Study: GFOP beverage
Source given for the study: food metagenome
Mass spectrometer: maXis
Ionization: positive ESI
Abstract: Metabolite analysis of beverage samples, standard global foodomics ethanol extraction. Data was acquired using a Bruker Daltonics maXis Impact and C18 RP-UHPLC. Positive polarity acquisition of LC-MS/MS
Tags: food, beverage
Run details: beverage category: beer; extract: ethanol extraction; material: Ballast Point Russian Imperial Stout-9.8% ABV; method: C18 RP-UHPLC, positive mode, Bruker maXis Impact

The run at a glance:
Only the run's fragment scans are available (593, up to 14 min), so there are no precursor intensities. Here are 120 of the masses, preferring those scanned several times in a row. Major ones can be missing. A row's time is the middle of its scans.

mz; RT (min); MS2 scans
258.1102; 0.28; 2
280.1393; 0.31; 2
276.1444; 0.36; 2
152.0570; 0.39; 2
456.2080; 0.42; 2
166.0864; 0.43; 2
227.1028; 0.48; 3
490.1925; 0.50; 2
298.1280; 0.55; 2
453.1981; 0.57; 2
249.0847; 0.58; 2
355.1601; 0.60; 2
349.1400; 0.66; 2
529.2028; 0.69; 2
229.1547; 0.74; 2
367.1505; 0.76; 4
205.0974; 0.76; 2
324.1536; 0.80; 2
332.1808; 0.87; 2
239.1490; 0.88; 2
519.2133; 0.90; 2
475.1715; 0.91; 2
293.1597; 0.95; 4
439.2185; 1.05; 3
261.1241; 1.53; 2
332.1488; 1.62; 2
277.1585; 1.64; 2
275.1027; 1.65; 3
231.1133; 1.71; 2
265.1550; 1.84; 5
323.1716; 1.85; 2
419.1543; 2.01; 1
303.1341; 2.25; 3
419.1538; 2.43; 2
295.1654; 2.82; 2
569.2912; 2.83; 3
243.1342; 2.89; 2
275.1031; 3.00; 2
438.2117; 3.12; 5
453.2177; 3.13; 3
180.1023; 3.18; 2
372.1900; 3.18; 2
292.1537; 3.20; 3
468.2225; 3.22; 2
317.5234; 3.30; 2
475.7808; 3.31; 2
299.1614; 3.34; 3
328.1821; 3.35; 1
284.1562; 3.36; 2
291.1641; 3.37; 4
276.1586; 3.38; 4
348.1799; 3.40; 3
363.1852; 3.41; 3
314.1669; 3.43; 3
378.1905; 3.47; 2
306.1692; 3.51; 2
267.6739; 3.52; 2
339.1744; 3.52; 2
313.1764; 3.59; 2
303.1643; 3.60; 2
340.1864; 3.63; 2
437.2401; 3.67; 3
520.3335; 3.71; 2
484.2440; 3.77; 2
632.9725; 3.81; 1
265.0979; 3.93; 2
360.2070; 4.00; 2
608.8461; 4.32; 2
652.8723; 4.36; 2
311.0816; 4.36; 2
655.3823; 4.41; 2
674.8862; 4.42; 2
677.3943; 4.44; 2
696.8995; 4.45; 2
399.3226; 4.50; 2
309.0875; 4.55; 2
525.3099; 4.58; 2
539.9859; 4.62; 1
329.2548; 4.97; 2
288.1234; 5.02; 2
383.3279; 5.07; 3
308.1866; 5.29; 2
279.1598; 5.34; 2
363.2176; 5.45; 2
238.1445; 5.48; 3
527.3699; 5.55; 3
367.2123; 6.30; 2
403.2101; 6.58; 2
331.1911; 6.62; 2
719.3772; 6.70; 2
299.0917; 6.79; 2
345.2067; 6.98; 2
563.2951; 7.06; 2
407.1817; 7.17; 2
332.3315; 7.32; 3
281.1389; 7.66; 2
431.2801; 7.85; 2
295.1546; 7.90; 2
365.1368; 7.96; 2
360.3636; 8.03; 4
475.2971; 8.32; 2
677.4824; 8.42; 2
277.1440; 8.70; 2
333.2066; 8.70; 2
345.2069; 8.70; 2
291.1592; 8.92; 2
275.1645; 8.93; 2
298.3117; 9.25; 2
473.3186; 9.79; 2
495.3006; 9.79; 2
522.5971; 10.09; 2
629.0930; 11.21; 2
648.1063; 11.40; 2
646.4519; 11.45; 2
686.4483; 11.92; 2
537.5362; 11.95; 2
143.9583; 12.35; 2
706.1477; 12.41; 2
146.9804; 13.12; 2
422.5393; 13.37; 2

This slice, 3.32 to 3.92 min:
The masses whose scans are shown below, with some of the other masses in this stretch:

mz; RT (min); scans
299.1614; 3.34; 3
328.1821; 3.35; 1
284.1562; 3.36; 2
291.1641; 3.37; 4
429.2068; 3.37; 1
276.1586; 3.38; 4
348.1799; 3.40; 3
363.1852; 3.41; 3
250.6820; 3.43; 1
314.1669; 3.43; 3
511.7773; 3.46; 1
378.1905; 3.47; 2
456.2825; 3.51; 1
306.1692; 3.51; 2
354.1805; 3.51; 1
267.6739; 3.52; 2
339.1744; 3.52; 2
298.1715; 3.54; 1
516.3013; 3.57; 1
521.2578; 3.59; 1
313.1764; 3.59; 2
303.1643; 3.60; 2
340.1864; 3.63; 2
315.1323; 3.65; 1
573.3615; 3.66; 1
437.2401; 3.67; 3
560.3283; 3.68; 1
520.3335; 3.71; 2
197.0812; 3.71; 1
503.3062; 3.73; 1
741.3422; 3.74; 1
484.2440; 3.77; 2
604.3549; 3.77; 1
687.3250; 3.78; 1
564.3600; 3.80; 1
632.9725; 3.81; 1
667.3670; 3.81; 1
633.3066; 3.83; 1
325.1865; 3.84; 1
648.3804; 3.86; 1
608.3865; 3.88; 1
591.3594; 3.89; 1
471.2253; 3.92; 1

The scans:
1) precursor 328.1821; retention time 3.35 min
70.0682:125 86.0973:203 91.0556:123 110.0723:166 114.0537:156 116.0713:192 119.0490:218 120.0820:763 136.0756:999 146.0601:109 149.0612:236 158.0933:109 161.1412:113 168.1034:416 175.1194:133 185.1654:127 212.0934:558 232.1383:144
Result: By mass alone: 116.0713 C5H10NO2+, 86.0973 C5H12N+. No formula scored well. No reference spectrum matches.

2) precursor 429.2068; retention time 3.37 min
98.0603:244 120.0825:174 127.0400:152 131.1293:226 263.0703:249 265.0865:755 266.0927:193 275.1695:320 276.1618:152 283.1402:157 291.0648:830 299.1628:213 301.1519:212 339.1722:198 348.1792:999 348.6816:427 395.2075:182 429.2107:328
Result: By mass alone: 131.1293 C5H15N4+, 127.0400 C6H7O3+, 98.0603 C5H8NO+. Candidate ion formulas, none certain: C19H30N6NaO2S+ 0.11. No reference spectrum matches.

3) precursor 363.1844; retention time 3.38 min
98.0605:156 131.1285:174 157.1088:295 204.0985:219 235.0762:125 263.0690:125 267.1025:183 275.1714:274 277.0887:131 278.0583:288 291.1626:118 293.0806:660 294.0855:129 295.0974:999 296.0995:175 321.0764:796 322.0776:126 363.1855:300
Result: By mass alone: 157.1088 C6H13N4O+, 98.0605 C5H8NO+. No formula scored well. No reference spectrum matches.

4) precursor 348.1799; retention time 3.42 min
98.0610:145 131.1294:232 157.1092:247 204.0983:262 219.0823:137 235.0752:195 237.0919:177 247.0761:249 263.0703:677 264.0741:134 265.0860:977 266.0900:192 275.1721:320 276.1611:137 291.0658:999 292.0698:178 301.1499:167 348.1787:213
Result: By mass alone: 131.1294 C5H15N4+, 98.0610 C5H8NO+. No formula scored well. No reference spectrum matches.

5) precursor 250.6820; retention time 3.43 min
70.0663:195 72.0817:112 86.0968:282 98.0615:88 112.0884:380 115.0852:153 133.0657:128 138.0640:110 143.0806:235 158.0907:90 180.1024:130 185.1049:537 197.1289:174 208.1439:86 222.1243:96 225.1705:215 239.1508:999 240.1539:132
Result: No formula scored well. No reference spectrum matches.

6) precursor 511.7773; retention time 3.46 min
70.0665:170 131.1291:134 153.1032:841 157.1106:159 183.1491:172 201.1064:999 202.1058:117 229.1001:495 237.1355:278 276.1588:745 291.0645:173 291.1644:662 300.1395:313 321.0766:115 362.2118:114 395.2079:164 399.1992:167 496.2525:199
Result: By mass alone: 153.1032 C8H13N2O+, 131.1291 C5H15N4+. No formula scored well. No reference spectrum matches.

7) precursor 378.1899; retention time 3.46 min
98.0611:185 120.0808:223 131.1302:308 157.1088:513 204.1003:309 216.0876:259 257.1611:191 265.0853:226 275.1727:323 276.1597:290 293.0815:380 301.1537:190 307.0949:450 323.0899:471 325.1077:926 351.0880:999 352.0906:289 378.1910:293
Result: By mass alone: 157.1088 C6H13N4O+, 131.1302 C5H15N4+, 120.0808 C8H10N+, 98.0611 C5H8NO+. No formula scored well. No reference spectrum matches.

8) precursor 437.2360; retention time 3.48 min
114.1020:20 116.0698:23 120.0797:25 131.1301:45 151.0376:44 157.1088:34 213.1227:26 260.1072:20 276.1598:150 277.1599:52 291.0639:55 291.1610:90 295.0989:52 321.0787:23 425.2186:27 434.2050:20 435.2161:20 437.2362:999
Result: By mass alone: 157.1088 C6H13N4O+, 131.1301 C5H15N4+. No formula scored well. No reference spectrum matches.

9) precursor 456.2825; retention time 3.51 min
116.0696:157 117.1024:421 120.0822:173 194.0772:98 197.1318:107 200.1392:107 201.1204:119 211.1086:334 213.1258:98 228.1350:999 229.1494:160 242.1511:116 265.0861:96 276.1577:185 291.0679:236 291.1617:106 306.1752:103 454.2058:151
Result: Ion C21H38N5O6+, likely [M+H]+ of C21H37N5O6; structure open.
Assigned peaks: 117.1024: C5H13N2O+; 194.0772: C5H12N3O5+; 200.1392: C9H18N3O2+; 211.1086: C10H15N2O3+; 228.1350: C10H18N3O3+; 242.1511: C11H20N3O3+
Structure candidates for C21H37N5O6 [M+H]+, most likely first: CCC(C)C(NC(=O)C(CCC(N)=O)NC(=O)C(N)C(C)C)C(=O)N1CCCC1C(=O)O (in silico): 0.08; CC(C)CC(NC(=O)C(CCC(N)=O)NC(=O)C(N)C(C)C)C(=O)N1CCCC1C(=O)O (in silico): 0.05; other: 0.87

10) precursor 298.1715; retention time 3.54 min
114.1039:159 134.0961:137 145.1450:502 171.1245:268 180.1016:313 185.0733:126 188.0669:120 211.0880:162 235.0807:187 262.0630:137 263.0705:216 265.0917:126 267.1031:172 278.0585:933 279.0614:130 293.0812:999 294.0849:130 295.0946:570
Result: By mass alone: 171.1245 C7H15N4O+, 145.1450 C6H17N4+. No formula scored well. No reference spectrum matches.

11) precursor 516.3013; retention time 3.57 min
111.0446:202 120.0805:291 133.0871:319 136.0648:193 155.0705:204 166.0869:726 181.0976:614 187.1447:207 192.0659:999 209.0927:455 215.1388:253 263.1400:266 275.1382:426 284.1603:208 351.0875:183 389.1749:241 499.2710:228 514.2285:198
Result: By mass alone: 133.0871 C6H13O3+, 120.0805 C8H10N+, 111.0446 C6H7O2+. No formula scored well. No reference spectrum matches.

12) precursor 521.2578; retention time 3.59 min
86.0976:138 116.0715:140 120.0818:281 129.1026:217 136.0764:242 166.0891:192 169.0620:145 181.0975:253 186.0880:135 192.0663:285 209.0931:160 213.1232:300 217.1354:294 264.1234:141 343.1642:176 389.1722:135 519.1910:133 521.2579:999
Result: By mass alone: 136.0764 C8H10NO+, 129.1026 C6H13N2O+, 120.0818 C8H10N+, 116.0715 C5H10NO2+. No formula scored well. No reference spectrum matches.

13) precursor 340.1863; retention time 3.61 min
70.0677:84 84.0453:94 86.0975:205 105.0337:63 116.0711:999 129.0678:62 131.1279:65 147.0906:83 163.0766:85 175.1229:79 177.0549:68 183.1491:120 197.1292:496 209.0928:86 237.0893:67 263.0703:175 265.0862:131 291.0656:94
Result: By mass alone: 116.0711 C5H10NO2+, 84.0453 C4H6NO+. No formula scored well. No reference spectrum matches.

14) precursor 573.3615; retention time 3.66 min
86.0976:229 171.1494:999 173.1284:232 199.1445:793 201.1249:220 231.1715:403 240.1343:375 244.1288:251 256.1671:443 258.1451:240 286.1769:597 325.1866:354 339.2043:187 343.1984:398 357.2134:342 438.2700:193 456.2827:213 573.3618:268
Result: Best ion formula, uncertain: C26H49N6O8+.
Assigned peaks: 86.0976: C5H12N+; 171.1494: C9H19N2O+; 173.1284: C8H17N2O2+; 199.1445: C10H19N2O2+; 201.1249: C9H17N2O3+; 231.1715: C11H23N2O3+; 240.1343: C11H18N3O3+; 256.1671: C12H22N3O3+; 258.1451: C11H20N3O4+; 286.1769: C13H24N3O4+; 339.2043: C16H27N4O4+; 343.1984: C15H27N4O5+; 357.2134: C16H29N4O5+; 456.2827: C21H38N5O6+; 573.3618: precursor

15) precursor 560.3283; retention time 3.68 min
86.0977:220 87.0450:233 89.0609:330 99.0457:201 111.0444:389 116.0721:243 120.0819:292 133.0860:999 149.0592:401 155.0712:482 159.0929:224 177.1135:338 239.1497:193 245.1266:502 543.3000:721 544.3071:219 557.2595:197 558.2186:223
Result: By mass alone: 155.0712 C8H11O3+, 120.0819 C8H10N+, 111.0444 C6H7O2+, 87.0450 C4H7O2+. No formula scored well. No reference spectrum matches.

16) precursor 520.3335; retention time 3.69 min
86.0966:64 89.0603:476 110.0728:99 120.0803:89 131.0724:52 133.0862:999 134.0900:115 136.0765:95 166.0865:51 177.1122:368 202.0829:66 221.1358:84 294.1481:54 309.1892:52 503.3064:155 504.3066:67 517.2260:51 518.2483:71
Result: Likely undecaethylene glycol, OCCOCCOCCOCCOCCOCCOCCOCCOCCOCCOCCO (C22H46O12, [M+NH4]+).
Assigned peaks: 89.0603: C4H9O2+; 133.0862: C6H13O3+; 166.0865: C9H12NO2+; 177.1122: C8H17O4+; 503.3064: C22H47O12+ (loss of NH3)
Structure candidates for C22H46O12 [M+NH4]+, most likely first: undecaethylene glycol, OCCOCCOCCOCCOCCOCCOCCOCCOCCOCCOCCO: 0.90; other: 0.10

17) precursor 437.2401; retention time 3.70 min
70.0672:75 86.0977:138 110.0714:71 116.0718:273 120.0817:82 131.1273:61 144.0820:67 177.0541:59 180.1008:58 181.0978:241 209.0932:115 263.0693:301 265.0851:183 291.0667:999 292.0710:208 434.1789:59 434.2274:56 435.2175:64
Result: Composition C21H33N4O6+; not identified further. A better scan would help confirm this. Much of the strong signal is not assigned to this ion.

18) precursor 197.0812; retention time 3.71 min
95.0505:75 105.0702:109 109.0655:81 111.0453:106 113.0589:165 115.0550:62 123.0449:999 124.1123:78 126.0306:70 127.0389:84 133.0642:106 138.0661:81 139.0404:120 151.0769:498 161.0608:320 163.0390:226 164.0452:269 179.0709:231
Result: Best ion formula, uncertain: C10H13O4+. The call may need more than this one scan.
Assigned peaks: 105.0702: C8H9+ (loss of C2H4O4); 109.0655: C7H9O+ (loss of C3H4O3); 111.0453: C6H7O2+ (loss of C4H6O2); 115.0550: C9H7+; 123.0449: C7H7O2+ (loss of C3H6O2); 127.0389: C6H7O3+ (loss of C4H6O); 133.0642: C9H9O+ (loss of CH2O2 + H2O); 161.0608: C10H9O2+ (loss of 2 H2O); 163.0390: C9H7O3+; 179.0709: C10H11O3+ (loss of H2O)
Structure candidates for C10H12O4 [M+H]+, most likely first: Phlorisobutyrophenone, CC(C)C(=O)c1c(O)cc(O)cc1O: 0.18; 1-(2,4,6-trihydroxyphenyl)butan-1-one, CCCC(=O)c1c(O)cc(O)cc1O: 0.06; 1-(2,4,6-trihydroxyphenyl)butan-2-one, CCC(=O)Cc1c(O)cc(O)cc1O: 0.04; 2',4',5'-Trihydroxybutyrophenone, CCCC(=O)c1cc(O)c(O)cc1O: 0.03; 1-(2,4-dihydroxy-6-methoxyphenyl)propan-1-one, CCC(=O)c1c(O)cc(O)cc1OC: 0.03; other: 0.66

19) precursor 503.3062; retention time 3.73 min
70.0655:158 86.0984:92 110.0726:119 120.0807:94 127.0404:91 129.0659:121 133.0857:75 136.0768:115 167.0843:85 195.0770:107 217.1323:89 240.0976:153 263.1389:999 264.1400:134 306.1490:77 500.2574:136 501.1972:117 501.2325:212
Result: Comes out with scan 16, and together they fit one molecule, C22H46O12, as [M+NH4]+ there and [M+H]+ here. From this scan alone: By mass alone: 136.0768 C8H10NO+, 129.0659 C5H9N2O2+, 120.0807 C8H10N+, 70.0655 C4H8N+. No formula scored well. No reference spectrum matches.

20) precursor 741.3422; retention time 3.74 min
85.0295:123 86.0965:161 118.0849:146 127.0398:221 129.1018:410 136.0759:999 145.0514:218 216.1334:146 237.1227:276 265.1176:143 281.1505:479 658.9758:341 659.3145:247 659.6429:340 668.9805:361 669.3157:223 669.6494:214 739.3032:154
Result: By mass alone: 127.0398 C6H7O3+, 86.0965 C5H12N+. No formula scored well. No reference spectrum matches.

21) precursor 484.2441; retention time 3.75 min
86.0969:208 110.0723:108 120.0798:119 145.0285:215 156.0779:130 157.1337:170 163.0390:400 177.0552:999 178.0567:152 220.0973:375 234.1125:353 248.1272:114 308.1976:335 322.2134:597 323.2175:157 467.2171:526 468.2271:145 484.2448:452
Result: [M+H]+ of C26H33N3O6; best candidate, uncertain: Caffeoyl,feruloyl-spermidine, COc1cc(C=CC(=O)NCCCCNCCCNC(=O)C=Cc2ccc(O)c(O)c2)ccc1O. A better scan would help confirm this.
Assigned peaks: 86.0969: C5H12N+; 110.0723: C5H8N3+; 145.0285: C9H5O2+; 156.0779: C6H10N3O2+; 157.1337: C8H17N2O+; 163.0390: C9H7O3+; 177.0552: C10H9O3+; 220.0973: C12H14NO3+; 234.1125: C13H16NO3+; 308.1976: C16H26N3O3+; 322.2134: C17H28N3O3+; 467.2171: C26H31N2O6+ (loss of NH3); 468.2271: C26H32N2O6+•; 484.2448: precursor
Structure candidates for C26H33N3O6 [M+H]+, most likely first: Caffeoyl,feruloyl-spermidine, COc1cc(C=CC(=O)NCCCCNCCCNC(=O)C=Cc2ccc(O)c(O)c2)ccc1O: 0.51; other: 0.49

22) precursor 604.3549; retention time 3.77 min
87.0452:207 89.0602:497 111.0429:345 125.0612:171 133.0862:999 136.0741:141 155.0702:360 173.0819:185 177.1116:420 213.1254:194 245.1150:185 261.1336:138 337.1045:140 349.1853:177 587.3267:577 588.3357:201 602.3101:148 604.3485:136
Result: Precursor loses NH3 to 587.3267. By mass alone: 89.0602 C4H9O2+. No formula scored well. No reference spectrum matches.

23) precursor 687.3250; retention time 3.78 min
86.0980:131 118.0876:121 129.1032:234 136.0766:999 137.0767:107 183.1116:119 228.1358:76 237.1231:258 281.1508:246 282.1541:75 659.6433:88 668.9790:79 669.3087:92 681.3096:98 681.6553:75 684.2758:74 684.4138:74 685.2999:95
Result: By mass alone: 136.0766 C8H10NO+, 129.1032 C6H13N2O+. No formula scored well. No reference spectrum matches.

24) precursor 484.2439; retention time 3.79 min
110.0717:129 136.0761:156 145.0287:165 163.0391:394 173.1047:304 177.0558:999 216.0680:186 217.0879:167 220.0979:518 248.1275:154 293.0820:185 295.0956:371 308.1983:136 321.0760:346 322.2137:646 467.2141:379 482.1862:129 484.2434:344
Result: [M+H]+ of C26H33N3O6; best candidate, uncertain: Caffeoyl,feruloyl-spermidine, COc1cc(C=CC(=O)NCCCCNCCCNC(=O)C=Cc2ccc(O)c(O)c2)ccc1O.
Assigned peaks: 110.0717: C5H8N3+; 136.0761: C8H10NO+; 145.0287: C9H5O2+; 163.0391: C9H7O3+; 177.0558: C10H9O3+; 216.0680: C15H8N2+•; 220.0979: C12H14NO3+; 293.0820: C18H13O4+; 295.0956: C16H13N3O3+•; 308.1983: C16H26N3O3+; 322.2137: C17H28N3O3+; 484.2434: precursor
Structure candidates for C26H33N3O6 [M+H]+, most likely first: Caffeoyl,feruloyl-spermidine, COc1cc(C=CC(=O)NCCCCNCCCNC(=O)C=Cc2ccc(O)c(O)c2)ccc1O: 0.55; COc1cc(C=CC(=O)NCCCCN(CCCN)C(=O)C=Cc2ccc(O)c(O)c2)ccc1O (in silico): 0.03; other: 0.42

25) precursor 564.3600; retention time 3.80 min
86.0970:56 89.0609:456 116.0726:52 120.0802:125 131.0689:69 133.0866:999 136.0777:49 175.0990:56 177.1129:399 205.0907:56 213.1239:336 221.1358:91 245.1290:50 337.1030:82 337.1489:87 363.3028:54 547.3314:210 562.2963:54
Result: dodecaethylene glycol, OCCOCCOCCOCCOCCOCCOCCOCCOCCOCCOCCOCCO; C24H50O13, [M+NH4]+. No standard was run. A better scan would help confirm this.
Assigned peaks: 89.0609: C4H9O2+; 133.0866: C6H13O3+; 177.1129: C8H17O4+; 547.3314: C24H51O13+ (loss of NH3)
Structure candidates for C24H50O13 [M+NH4]+, most likely first: dodecaethylene glycol, OCCOCCOCCOCCOCCOCCOCCOCCOCCOCCOCCOCCO: 0.90; other: 0.10

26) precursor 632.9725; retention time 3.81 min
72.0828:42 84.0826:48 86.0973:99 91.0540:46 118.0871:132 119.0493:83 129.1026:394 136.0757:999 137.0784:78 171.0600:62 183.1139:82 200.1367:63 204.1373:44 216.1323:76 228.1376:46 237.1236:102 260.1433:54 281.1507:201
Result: By mass alone: 129.1026 C6H13N2O+, 118.0871 C5H12NO2+, 86.0973 C5H12N+. No formula scored well. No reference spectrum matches.

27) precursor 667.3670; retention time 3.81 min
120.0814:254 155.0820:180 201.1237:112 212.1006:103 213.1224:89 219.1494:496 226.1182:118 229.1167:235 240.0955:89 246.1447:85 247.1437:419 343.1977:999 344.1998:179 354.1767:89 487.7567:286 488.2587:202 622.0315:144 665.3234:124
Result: By mass alone: 155.0820 C7H11N2O2+, 120.0814 C8H10N+. No formula scored well. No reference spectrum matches.

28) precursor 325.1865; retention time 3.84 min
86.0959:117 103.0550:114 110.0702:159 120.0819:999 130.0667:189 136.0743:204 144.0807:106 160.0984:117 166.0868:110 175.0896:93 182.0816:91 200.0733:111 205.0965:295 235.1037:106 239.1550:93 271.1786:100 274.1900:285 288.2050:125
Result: By mass alone: 144.0807 C10H10N+, 103.0550 C8H7+, 86.0959 C5H12N+. No formula scored well. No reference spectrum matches.

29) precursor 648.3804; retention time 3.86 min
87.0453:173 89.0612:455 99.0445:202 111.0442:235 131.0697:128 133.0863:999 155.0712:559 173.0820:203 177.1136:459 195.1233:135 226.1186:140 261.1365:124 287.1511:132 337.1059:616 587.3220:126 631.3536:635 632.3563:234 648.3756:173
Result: Ion C28H58NO15+, likely [M+NH4]+ of C28H54O15; structure open.
Assigned peaks: 87.0453: C4H7O2+; 99.0445: C5H7O2+; 111.0442: C6H7O2+; 131.0697: C6H11O3+; 133.0863: C6H13O3+; 155.0712: C8H11O3+; 173.0820: C8H13O4+; 177.1136: C8H17O4+; 195.1233: C8H19O5+; 261.1365: C15H19NO3+•; 287.1511: C14H23O6+; 631.3536: C28H55O15+ (loss of NH3); 648.3756: precursor
Structure candidates for C28H54O15 [M+NH4]+, most likely first: OCCOCCOCCOCCOCCOCCOC1COC2C(OCCOCCOCCOCCOCCO)COC12 (in silico): 0.08; O=C(O)CCCCC(=O)OCCOCCOCCOCCOCCOCCOCCOCCOCCOCCOCCO: 0.05; other: 0.87

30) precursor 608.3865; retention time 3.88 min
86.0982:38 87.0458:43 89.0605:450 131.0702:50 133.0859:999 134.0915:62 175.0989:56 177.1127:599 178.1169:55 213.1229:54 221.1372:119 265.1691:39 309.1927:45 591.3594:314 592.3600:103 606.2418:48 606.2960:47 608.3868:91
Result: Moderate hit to HO-PEG13-OH, OCCOCCOCCOCCOCCOCCOCCOCCOCCOCCOCCOCCOCCO; C26H54O14 as [M+NH4]+. The formula is firmer than the structure.
Assigned peaks: 89.0605: C4H9O2+; 133.0859: C6H13O3+; 177.1127: C8H17O4+; 309.1927: C14H29O7+; 608.3868: precursor

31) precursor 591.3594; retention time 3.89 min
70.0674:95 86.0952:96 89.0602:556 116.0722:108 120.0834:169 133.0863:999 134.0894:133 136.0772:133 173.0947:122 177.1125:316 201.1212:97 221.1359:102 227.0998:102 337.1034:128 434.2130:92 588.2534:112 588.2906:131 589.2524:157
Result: Comes out with scan 30, and together they fit one molecule, C26H54O14, as [M+NH4]+ there and [M+H]+ here. Likely HO-PEG13-OH, OCCOCCOCCOCCOCCOCCOCCOCCOCCOCCOCCOCCOCCO (C26H54O14, [M+H]+).
Assigned peaks: 89.0602: C4H9O2+; 133.0863: C6H13O3+; 177.1125: C8H17O4+
Structure candidates for C26H54O14 [M+H]+, most likely first: HO-PEG13-OH, OCCOCCOCCOCCOCCOCCOCCOCCOCCOCCOCCOCCOCCO: 0.85; other: 0.15

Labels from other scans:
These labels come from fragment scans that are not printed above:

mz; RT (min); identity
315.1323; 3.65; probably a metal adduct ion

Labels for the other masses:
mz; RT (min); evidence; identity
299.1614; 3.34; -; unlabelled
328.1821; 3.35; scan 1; unlabelled
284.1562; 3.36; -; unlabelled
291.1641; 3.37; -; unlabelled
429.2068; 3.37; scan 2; unlabelled
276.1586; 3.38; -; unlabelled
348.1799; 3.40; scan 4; unlabelled
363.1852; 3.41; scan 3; unlabelled
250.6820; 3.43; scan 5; unlabelled
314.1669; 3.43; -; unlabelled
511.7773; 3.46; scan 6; unlabelled
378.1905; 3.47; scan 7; unlabelled
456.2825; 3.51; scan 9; probably C21H37N5O6 [M+H]+
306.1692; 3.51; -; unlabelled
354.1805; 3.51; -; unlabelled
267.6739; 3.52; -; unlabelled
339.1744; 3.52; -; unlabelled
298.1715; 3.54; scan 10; unlabelled
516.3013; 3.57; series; likely an ethoxylated polymer, in a series 44.026 Da apart in neutral mass
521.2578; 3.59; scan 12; unlabelled
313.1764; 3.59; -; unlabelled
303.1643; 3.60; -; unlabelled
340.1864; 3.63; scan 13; unlabelled
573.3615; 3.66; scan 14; tentatively C26H49N6O8+
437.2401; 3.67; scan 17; probably C21H33N4O6+ (the spectrum may be mixed)
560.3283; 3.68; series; likely an ethoxylated polymer, in a series 44.026 Da apart in neutral mass
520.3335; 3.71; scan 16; likely undecaethylene glycol, C22H46O12 [M+NH4]+, usually a lab contaminant
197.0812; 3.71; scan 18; tentatively C10H13O4+
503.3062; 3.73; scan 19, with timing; probably [M+H]+ of the molecule that gives 520.3335 (likely undecaethylene glycol), usually a lab contaminant
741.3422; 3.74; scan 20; unlabelled
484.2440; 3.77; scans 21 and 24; tentatively Caffeoyl,feruloyl-spermidine, C26H33N3O6 [M+H]+
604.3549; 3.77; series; likely an ethoxylated polymer, in a series 44.026 Da apart in neutral mass
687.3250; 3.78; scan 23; unlabelled
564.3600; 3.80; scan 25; likely dodecaethylene glycol, C24H50O13 [M+NH4]+, usually a lab contaminant
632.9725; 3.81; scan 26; unlabelled
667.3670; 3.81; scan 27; unlabelled
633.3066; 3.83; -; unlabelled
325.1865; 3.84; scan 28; unlabelled
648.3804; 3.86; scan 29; probably C28H54O15 [M+NH4]+, in a PEG-type series, so probably a contaminant
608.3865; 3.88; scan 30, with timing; probably [M+NH4]+ of the molecule that gives 591.3594 (likely HO-PEG13-OH), usually a lab contaminant
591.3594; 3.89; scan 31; likely HO-PEG13-OH, C26H54O14 [M+H]+, usually a lab contaminant
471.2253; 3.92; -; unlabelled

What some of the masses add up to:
- At 3.71 min, 2 masses probably come from one molecule, likely undecaethylene glycol (C22H46O12), usually a lab contaminant: 520.3335 [M+NH4]+ and 503.3062 [M+H]+.
- At 3.89 min, 2 masses probably come from one molecule, likely HO-PEG13-OH (C26H54O14), usually a lab contaminant: 591.3594 [M+H]+ and 608.3865 [M+NH4]+.